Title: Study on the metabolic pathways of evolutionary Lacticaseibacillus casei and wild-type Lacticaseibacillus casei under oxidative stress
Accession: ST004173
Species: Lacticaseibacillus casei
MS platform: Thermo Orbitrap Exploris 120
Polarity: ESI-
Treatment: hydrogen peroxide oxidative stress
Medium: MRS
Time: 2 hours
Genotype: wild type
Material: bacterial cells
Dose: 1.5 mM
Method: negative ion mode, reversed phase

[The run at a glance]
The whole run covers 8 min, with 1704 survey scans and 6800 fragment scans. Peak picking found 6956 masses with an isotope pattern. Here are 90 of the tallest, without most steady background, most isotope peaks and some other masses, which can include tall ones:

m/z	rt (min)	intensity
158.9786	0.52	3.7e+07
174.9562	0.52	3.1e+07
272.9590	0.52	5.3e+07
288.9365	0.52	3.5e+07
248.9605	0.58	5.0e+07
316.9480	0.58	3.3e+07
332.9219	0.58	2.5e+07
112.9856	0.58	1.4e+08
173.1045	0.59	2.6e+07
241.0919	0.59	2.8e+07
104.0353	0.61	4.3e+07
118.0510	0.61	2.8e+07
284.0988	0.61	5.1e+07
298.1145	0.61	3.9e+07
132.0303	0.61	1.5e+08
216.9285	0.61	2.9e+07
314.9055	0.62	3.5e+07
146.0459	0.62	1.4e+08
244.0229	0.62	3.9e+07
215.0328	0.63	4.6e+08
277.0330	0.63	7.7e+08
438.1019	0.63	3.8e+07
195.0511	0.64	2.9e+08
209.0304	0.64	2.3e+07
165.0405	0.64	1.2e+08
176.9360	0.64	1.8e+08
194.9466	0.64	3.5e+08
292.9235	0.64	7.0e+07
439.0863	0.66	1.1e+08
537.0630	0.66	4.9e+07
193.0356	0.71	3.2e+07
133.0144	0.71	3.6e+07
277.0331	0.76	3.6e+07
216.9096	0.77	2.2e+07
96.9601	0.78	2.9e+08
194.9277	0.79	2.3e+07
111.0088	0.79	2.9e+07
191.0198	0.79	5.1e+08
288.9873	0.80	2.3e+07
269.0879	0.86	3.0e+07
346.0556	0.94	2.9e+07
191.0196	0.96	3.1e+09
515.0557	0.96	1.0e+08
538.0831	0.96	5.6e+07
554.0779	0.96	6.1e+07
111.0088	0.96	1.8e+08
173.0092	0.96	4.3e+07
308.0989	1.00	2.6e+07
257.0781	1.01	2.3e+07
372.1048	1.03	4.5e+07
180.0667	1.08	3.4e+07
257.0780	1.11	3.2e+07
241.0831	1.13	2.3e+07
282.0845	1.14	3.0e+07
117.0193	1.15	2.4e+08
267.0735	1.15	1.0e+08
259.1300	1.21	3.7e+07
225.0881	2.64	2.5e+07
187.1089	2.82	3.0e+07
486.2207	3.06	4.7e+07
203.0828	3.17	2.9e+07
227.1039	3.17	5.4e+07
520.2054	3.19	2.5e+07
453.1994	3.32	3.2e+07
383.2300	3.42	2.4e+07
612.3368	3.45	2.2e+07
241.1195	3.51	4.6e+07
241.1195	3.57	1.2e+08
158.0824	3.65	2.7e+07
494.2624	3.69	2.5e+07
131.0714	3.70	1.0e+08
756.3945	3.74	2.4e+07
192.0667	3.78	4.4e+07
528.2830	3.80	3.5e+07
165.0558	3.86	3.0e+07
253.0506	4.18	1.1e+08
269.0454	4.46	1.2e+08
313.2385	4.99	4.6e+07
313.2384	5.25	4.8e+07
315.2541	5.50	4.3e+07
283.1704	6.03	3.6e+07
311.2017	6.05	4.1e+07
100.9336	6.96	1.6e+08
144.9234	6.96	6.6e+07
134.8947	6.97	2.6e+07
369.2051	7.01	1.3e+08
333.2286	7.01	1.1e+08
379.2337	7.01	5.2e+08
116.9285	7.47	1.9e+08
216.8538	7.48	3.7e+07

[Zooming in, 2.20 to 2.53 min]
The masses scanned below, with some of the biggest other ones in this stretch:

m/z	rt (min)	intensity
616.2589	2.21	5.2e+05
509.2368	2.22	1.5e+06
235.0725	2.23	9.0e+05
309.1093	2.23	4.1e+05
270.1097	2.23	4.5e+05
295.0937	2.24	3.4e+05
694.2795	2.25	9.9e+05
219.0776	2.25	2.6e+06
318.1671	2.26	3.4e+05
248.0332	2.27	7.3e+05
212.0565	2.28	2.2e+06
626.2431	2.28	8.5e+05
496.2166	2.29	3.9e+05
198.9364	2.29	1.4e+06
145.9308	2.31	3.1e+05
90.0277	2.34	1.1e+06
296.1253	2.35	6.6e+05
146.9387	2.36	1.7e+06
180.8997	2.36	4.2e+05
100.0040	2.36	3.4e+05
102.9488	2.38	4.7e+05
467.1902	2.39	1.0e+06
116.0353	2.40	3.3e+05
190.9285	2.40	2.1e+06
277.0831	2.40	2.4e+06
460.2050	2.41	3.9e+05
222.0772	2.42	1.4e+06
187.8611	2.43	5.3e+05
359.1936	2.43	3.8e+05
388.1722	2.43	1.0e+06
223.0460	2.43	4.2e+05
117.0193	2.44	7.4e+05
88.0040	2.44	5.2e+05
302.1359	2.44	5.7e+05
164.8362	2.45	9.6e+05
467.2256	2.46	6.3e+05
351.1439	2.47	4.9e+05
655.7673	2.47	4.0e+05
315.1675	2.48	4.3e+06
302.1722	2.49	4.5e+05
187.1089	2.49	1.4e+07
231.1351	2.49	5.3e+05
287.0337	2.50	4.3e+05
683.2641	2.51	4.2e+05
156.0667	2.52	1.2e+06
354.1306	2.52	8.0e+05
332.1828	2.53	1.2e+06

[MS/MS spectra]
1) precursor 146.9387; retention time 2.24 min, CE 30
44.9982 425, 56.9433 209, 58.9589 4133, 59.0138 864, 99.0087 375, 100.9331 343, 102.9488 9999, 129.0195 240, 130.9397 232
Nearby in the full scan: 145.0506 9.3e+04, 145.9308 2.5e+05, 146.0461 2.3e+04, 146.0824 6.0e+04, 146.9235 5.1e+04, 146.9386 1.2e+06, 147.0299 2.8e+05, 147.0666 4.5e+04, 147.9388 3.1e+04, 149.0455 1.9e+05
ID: Reads as iron adduct ion (FeC2H3O4-).

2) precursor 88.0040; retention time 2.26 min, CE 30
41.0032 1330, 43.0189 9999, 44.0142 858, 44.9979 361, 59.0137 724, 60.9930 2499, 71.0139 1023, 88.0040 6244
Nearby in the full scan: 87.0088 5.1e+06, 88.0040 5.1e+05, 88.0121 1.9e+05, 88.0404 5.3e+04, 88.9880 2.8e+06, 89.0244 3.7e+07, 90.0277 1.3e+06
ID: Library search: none. Formula: undetermined. Neutral losses: HCN to 60.9930. Small ions: 41.0032 C2HO-.

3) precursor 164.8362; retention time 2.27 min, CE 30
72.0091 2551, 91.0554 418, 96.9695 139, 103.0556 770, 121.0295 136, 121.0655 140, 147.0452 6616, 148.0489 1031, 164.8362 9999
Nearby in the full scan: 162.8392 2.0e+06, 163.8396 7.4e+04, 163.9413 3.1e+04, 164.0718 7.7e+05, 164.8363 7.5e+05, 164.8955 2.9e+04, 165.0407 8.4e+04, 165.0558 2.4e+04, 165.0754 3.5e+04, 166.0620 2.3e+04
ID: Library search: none. Formula: undetermined. The spectrum may be mixed.

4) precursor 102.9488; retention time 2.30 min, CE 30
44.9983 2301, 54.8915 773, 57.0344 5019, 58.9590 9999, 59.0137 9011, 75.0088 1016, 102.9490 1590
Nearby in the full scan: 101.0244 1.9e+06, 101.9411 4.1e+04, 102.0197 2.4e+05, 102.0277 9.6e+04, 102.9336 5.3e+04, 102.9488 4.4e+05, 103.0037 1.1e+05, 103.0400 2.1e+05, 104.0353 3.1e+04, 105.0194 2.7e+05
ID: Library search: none. Formula: undetermined. Neutral losses: CO2 to 58.9590.

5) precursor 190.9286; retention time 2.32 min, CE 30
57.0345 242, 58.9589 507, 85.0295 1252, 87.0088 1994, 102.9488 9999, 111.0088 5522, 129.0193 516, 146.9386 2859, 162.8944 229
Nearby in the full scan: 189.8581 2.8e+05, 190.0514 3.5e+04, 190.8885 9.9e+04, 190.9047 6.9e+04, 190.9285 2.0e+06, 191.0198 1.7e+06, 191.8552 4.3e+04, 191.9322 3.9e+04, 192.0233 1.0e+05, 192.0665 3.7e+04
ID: Likely inorganic or metal-containing ion.

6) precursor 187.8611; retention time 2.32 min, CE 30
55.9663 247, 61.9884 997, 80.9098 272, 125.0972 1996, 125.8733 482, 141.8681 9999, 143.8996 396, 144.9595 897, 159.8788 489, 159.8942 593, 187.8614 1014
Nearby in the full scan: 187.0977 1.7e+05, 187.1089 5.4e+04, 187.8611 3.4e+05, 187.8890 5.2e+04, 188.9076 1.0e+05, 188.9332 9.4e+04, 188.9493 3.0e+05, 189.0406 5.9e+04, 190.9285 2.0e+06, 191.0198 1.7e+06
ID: Likely inorganic or metal-containing ion. The spectrum may be mixed.

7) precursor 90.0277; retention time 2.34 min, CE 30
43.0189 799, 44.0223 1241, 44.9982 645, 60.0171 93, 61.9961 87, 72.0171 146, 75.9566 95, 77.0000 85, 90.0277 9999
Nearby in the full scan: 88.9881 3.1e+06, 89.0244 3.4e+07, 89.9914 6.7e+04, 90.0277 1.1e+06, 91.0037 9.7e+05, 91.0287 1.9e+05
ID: Ion formula C3H5O3-; adduct and structure open. What was isolated is the M+1 isotope of that ion.

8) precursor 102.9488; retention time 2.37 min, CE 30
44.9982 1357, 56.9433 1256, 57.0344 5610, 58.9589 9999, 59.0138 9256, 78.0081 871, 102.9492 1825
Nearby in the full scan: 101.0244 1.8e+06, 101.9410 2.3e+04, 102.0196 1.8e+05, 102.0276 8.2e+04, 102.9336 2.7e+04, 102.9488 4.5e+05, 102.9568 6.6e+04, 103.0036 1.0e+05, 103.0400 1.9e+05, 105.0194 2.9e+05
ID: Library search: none. Formula: undetermined. Neutral losses: CO2 to 58.9589, CH2O2 to 56.9433.

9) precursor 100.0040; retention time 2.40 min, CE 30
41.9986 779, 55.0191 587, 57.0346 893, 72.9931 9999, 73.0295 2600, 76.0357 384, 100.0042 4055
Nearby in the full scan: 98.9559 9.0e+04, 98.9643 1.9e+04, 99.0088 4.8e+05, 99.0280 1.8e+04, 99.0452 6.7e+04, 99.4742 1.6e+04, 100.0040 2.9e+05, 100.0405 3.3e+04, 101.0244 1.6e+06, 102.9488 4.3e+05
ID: Ion C3H2NO3-, likely [M-H]- of C3H3NO3; structure open.
Assigned peaks:
100.0042 precursor
72.9931 C2HO3-
41.9986 CNO-
Structure candidates for C3H3NO3 [M-H]-, most likely first:
2-cyano-2-hydroxyacetic acid, N#CC(O)C(=O)O (in silico): 0.15
[C-]#[N+]C(O)C(=O)O (in silico): 0.05
something else: 0.80

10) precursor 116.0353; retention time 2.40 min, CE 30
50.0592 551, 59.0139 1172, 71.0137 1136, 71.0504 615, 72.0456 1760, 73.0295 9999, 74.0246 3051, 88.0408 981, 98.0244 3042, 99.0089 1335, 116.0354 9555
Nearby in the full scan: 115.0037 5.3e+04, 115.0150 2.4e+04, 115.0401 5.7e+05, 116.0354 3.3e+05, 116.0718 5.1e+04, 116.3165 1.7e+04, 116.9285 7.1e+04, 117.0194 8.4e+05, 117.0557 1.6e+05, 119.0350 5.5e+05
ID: Ion C4H6NO3-, likely [M-H]- of C4H7NO3; structure open.
Assigned peaks:
116.0354 precursor
99.0089 C4H3O3-
98.0244 C4H4NO2-
88.0408 C3H6NO2-
74.0246 C2H4NO2-
73.0295 C3H5O2-
72.0456 C3H6NO-
71.0137 C3H3O2-
59.0139 C2H3O2-
Structure candidates for C4H7NO3 [M-H]-, most likely first:
Succinamic acid, NC(=O)CCC(=O)O: 0.10
something else: 0.90

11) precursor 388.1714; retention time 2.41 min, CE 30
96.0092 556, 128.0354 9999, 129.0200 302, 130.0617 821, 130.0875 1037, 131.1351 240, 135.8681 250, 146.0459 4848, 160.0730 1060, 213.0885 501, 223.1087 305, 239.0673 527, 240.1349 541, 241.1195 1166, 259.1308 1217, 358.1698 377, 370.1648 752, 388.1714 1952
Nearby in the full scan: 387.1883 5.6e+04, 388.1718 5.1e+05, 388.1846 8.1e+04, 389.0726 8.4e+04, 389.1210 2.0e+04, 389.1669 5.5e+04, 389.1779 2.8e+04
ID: Ion C16H26N3O8-, likely [M-H]- of C16H27N3O8; structure open.
Assigned peaks:
388.1714 precursor
259.1308 C11H19N2O5-
241.1195 C11H17N2O4-
240.1349 C11H18N3O3-
239.0673 C10H11N2O5-
213.0885 C9H13N2O4-
160.0730 C5H10N3O3-
146.0459 C5H8NO4-
130.0875 C6H12NO2-
130.0617 C4H8N3O2-
128.0354 C5H6NO3-
96.0092 C4H2NO2-

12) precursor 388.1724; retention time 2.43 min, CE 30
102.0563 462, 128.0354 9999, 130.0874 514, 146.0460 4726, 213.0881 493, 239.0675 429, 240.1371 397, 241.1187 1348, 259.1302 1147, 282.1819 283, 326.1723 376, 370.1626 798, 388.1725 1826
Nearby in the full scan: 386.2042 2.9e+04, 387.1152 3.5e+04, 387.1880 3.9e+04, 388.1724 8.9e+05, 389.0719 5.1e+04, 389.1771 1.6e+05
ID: Ion C16H26N3O8-, likely [M-H]- of C16H27N3O8; structure open.
Assigned peaks:
388.1725 precursor
370.1626 C16H24N3O7-
259.1302 C11H19N2O5-
241.1187 C11H17N2O4-
239.0675 C10H11N2O5-
213.0881 C9H13N2O4-
146.0460 C5H8NO4-
130.0874 C6H12NO2-
128.0354 C5H6NO3-
102.0563 C4H8NO2-

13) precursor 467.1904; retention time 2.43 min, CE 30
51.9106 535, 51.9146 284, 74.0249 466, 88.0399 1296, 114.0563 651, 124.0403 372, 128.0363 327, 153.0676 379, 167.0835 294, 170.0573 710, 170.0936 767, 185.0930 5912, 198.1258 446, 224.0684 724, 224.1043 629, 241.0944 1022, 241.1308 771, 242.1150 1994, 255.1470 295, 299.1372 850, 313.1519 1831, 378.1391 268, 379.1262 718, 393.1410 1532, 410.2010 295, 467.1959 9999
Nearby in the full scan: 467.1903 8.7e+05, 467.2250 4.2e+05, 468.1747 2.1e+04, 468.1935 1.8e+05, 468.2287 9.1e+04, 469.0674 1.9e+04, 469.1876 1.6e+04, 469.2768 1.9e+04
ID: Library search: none. Candidate ion formulas, none certain: C19H27N6O8-, score 0.14. Small ions: 170.0936 C7H12N3O2-, 170.0573 C6H8N3O3-, 124.0403 C6H6NO2-, 114.0563 C5H8NO2-, 74.0249 C2H4NO2-.

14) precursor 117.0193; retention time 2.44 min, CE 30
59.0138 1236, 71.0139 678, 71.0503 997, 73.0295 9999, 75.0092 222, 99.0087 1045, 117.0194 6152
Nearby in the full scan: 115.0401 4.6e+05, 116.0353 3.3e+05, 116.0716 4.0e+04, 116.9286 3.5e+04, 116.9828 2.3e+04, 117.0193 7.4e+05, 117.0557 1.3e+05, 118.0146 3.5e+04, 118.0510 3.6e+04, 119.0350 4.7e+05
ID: Ion formula C4H5O4-; adduct and structure open.
Assigned peaks:
117.0194 precursor
99.0087 C4H3O3-
73.0295 C3H5O2-
71.0139 C3H3O2-
59.0138 C2H3O2-

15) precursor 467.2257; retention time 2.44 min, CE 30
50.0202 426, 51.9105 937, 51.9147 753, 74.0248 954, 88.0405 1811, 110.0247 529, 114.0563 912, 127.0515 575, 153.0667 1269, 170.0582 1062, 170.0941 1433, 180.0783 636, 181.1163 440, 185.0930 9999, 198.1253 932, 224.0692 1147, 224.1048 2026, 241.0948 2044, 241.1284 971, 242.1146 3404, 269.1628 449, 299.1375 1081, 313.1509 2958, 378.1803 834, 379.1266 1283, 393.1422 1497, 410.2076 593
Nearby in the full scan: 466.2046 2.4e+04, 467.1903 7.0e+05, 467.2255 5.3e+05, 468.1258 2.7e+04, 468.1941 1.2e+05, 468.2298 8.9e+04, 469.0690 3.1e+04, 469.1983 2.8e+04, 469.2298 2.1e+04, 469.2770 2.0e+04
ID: Ion formula probably C20H31N6O7-. The spectrum may be mixed.
Assigned peaks:
393.1422 C17H21N4O7-
379.1266 C16H19N4O7-
313.1509 C13H21N4O5-
299.1375 C14H21NO6-•
269.1628 C12H21N4O3-
242.1146 C10H16N3O4-
241.0948 C9H13N4O4-
224.1048 C10H14N3O3-
224.0692 C11H12O5-•
198.1253 C9H16N3O2-
185.0930 C8H13N2O3-
180.0783 C8H10N3O2-
170.0941 C7H12N3O2-
170.0582 C8H10O4-•
153.0667 C7H9N2O2-
127.0515 C5H7N2O2-
114.0563 C5H8NO2-
110.0247 C5H4NO2-
88.0405 C3H6NO2-
74.0248 C2H4NO2-

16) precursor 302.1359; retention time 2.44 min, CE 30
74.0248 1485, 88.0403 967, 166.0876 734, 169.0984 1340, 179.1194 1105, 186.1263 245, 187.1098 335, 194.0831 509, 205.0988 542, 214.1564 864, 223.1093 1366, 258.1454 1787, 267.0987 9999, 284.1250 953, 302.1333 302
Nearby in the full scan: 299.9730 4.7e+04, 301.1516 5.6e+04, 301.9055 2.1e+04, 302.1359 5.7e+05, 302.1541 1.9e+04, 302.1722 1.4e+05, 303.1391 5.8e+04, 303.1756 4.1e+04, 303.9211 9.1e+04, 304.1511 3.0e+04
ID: Ion C12H20N3O6-, likely [M-H]- of C12H21N3O6; structure open. Likely class: Polypeptides.
Assigned peaks:
302.1333 precursor
284.1250 C12H18N3O5-
267.0987 C12H15N2O5-
258.1454 C11H20N3O4-
223.1093 C11H15N2O3-
214.1564 C10H20N3O2-
205.0988 C11H13N2O2-
194.0831 C10H12NO3-
179.1194 C10H15N2O-
169.0984 C8H13N2O2-
166.0876 C9H12NO2-
88.0403 C3H6NO2-
74.0248 C2H4NO2-
Structure candidates for C12H21N3O6 [M-H]-, most likely first:
Asp-Leu-Gly, CC(C)CC(NC(=O)C(N)CC(=O)O)C(=O)NCC(=O)O: 0.16
Asp-Ile-Gly, CCC(C)C(NC(=O)C(N)CC(=O)O)C(=O)NCC(=O)O: 0.07
something else: 0.77

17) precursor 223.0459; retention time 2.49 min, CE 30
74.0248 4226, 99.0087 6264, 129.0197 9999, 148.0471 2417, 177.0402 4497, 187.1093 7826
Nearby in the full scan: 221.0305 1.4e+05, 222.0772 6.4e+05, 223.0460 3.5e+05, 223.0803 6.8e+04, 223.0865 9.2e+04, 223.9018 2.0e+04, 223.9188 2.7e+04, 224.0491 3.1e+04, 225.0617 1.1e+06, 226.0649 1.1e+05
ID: Ion formula C7H11O8-; adduct and structure open.
Assigned peaks:
177.0402 C6H9O6-
129.0197 C5H5O4-
99.0087 C4H3O3-

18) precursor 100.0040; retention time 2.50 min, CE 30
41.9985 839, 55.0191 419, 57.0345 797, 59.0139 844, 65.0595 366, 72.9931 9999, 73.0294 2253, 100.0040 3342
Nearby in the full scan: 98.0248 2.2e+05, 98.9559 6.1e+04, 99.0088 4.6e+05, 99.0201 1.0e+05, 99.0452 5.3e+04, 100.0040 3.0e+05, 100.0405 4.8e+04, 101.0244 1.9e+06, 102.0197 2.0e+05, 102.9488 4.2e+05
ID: Ion C3H2NO3-, likely [M-H]- of C3H3NO3; structure open.
Assigned peaks:
100.0040 precursor
72.9931 C2HO3-
41.9985 CNO-
Structure candidates for C3H3NO3 [M-H]-, most likely first:
2-cyano-2-hydroxyacetic acid, N#CC(O)C(=O)O (in silico): 0.15
[C-]#[N+]C(O)C(=O)O (in silico): 0.05
something else: 0.80

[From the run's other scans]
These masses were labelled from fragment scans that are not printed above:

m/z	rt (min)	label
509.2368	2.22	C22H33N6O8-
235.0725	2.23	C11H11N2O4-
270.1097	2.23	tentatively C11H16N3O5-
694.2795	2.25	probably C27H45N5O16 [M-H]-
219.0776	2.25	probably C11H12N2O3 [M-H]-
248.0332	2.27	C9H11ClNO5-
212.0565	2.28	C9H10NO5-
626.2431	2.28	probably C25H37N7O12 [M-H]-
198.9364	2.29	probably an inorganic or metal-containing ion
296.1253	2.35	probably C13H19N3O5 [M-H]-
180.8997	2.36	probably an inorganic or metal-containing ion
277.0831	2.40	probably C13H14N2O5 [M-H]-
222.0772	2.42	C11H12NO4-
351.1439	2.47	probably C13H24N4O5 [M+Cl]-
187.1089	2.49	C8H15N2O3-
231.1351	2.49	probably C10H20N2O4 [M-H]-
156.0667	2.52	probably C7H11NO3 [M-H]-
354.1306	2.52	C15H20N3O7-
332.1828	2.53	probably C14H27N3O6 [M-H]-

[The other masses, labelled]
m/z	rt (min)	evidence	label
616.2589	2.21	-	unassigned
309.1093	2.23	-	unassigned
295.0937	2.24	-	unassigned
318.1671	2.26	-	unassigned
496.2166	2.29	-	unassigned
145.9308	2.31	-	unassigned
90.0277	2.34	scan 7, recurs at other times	perhaps an isotope peak of C3H5O3- (perhaps background, or a peak's tail)
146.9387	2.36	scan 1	probably an iron adduct ion
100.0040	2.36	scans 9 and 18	probably C3H3NO3 [M-H]-
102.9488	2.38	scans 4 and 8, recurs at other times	unassigned (perhaps background, or a peak's tail)
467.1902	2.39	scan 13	unassigned
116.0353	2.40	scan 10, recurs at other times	probably C4H7NO3 [M-H]- (perhaps background, or a peak's tail)
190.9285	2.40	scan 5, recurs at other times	probably an inorganic or metal-containing ion (perhaps background, or a peak's tail)
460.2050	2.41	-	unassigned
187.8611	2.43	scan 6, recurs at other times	probably an inorganic or metal-containing ion (perhaps background, or a peak's tail)
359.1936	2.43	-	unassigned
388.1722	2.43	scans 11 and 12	probably C16H27N3O8 [M-H]-
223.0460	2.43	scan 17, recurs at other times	C7H11O8- (perhaps background, or a peak's tail)
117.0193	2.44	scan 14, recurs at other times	C4H5O4- (perhaps background, or a peak's tail)
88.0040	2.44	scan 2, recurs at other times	unassigned (perhaps background, or a peak's tail)
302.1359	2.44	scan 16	probably C12H21N3O6 [M-H]-
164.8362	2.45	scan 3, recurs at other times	unassigned (perhaps background, or a peak's tail)
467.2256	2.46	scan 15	tentatively C20H31N6O7- (the spectrum may be mixed)
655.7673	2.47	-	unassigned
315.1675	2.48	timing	probably [M-H]- of the molecule that gives 351.1439 (C13H24N4O5)
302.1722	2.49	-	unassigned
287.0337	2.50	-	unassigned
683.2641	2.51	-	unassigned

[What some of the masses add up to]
- At 2.47 min, 2 masses probably come from one molecule, C13H24N4O5: 351.1439 [M+Cl]- and 315.1675 [M-H]-.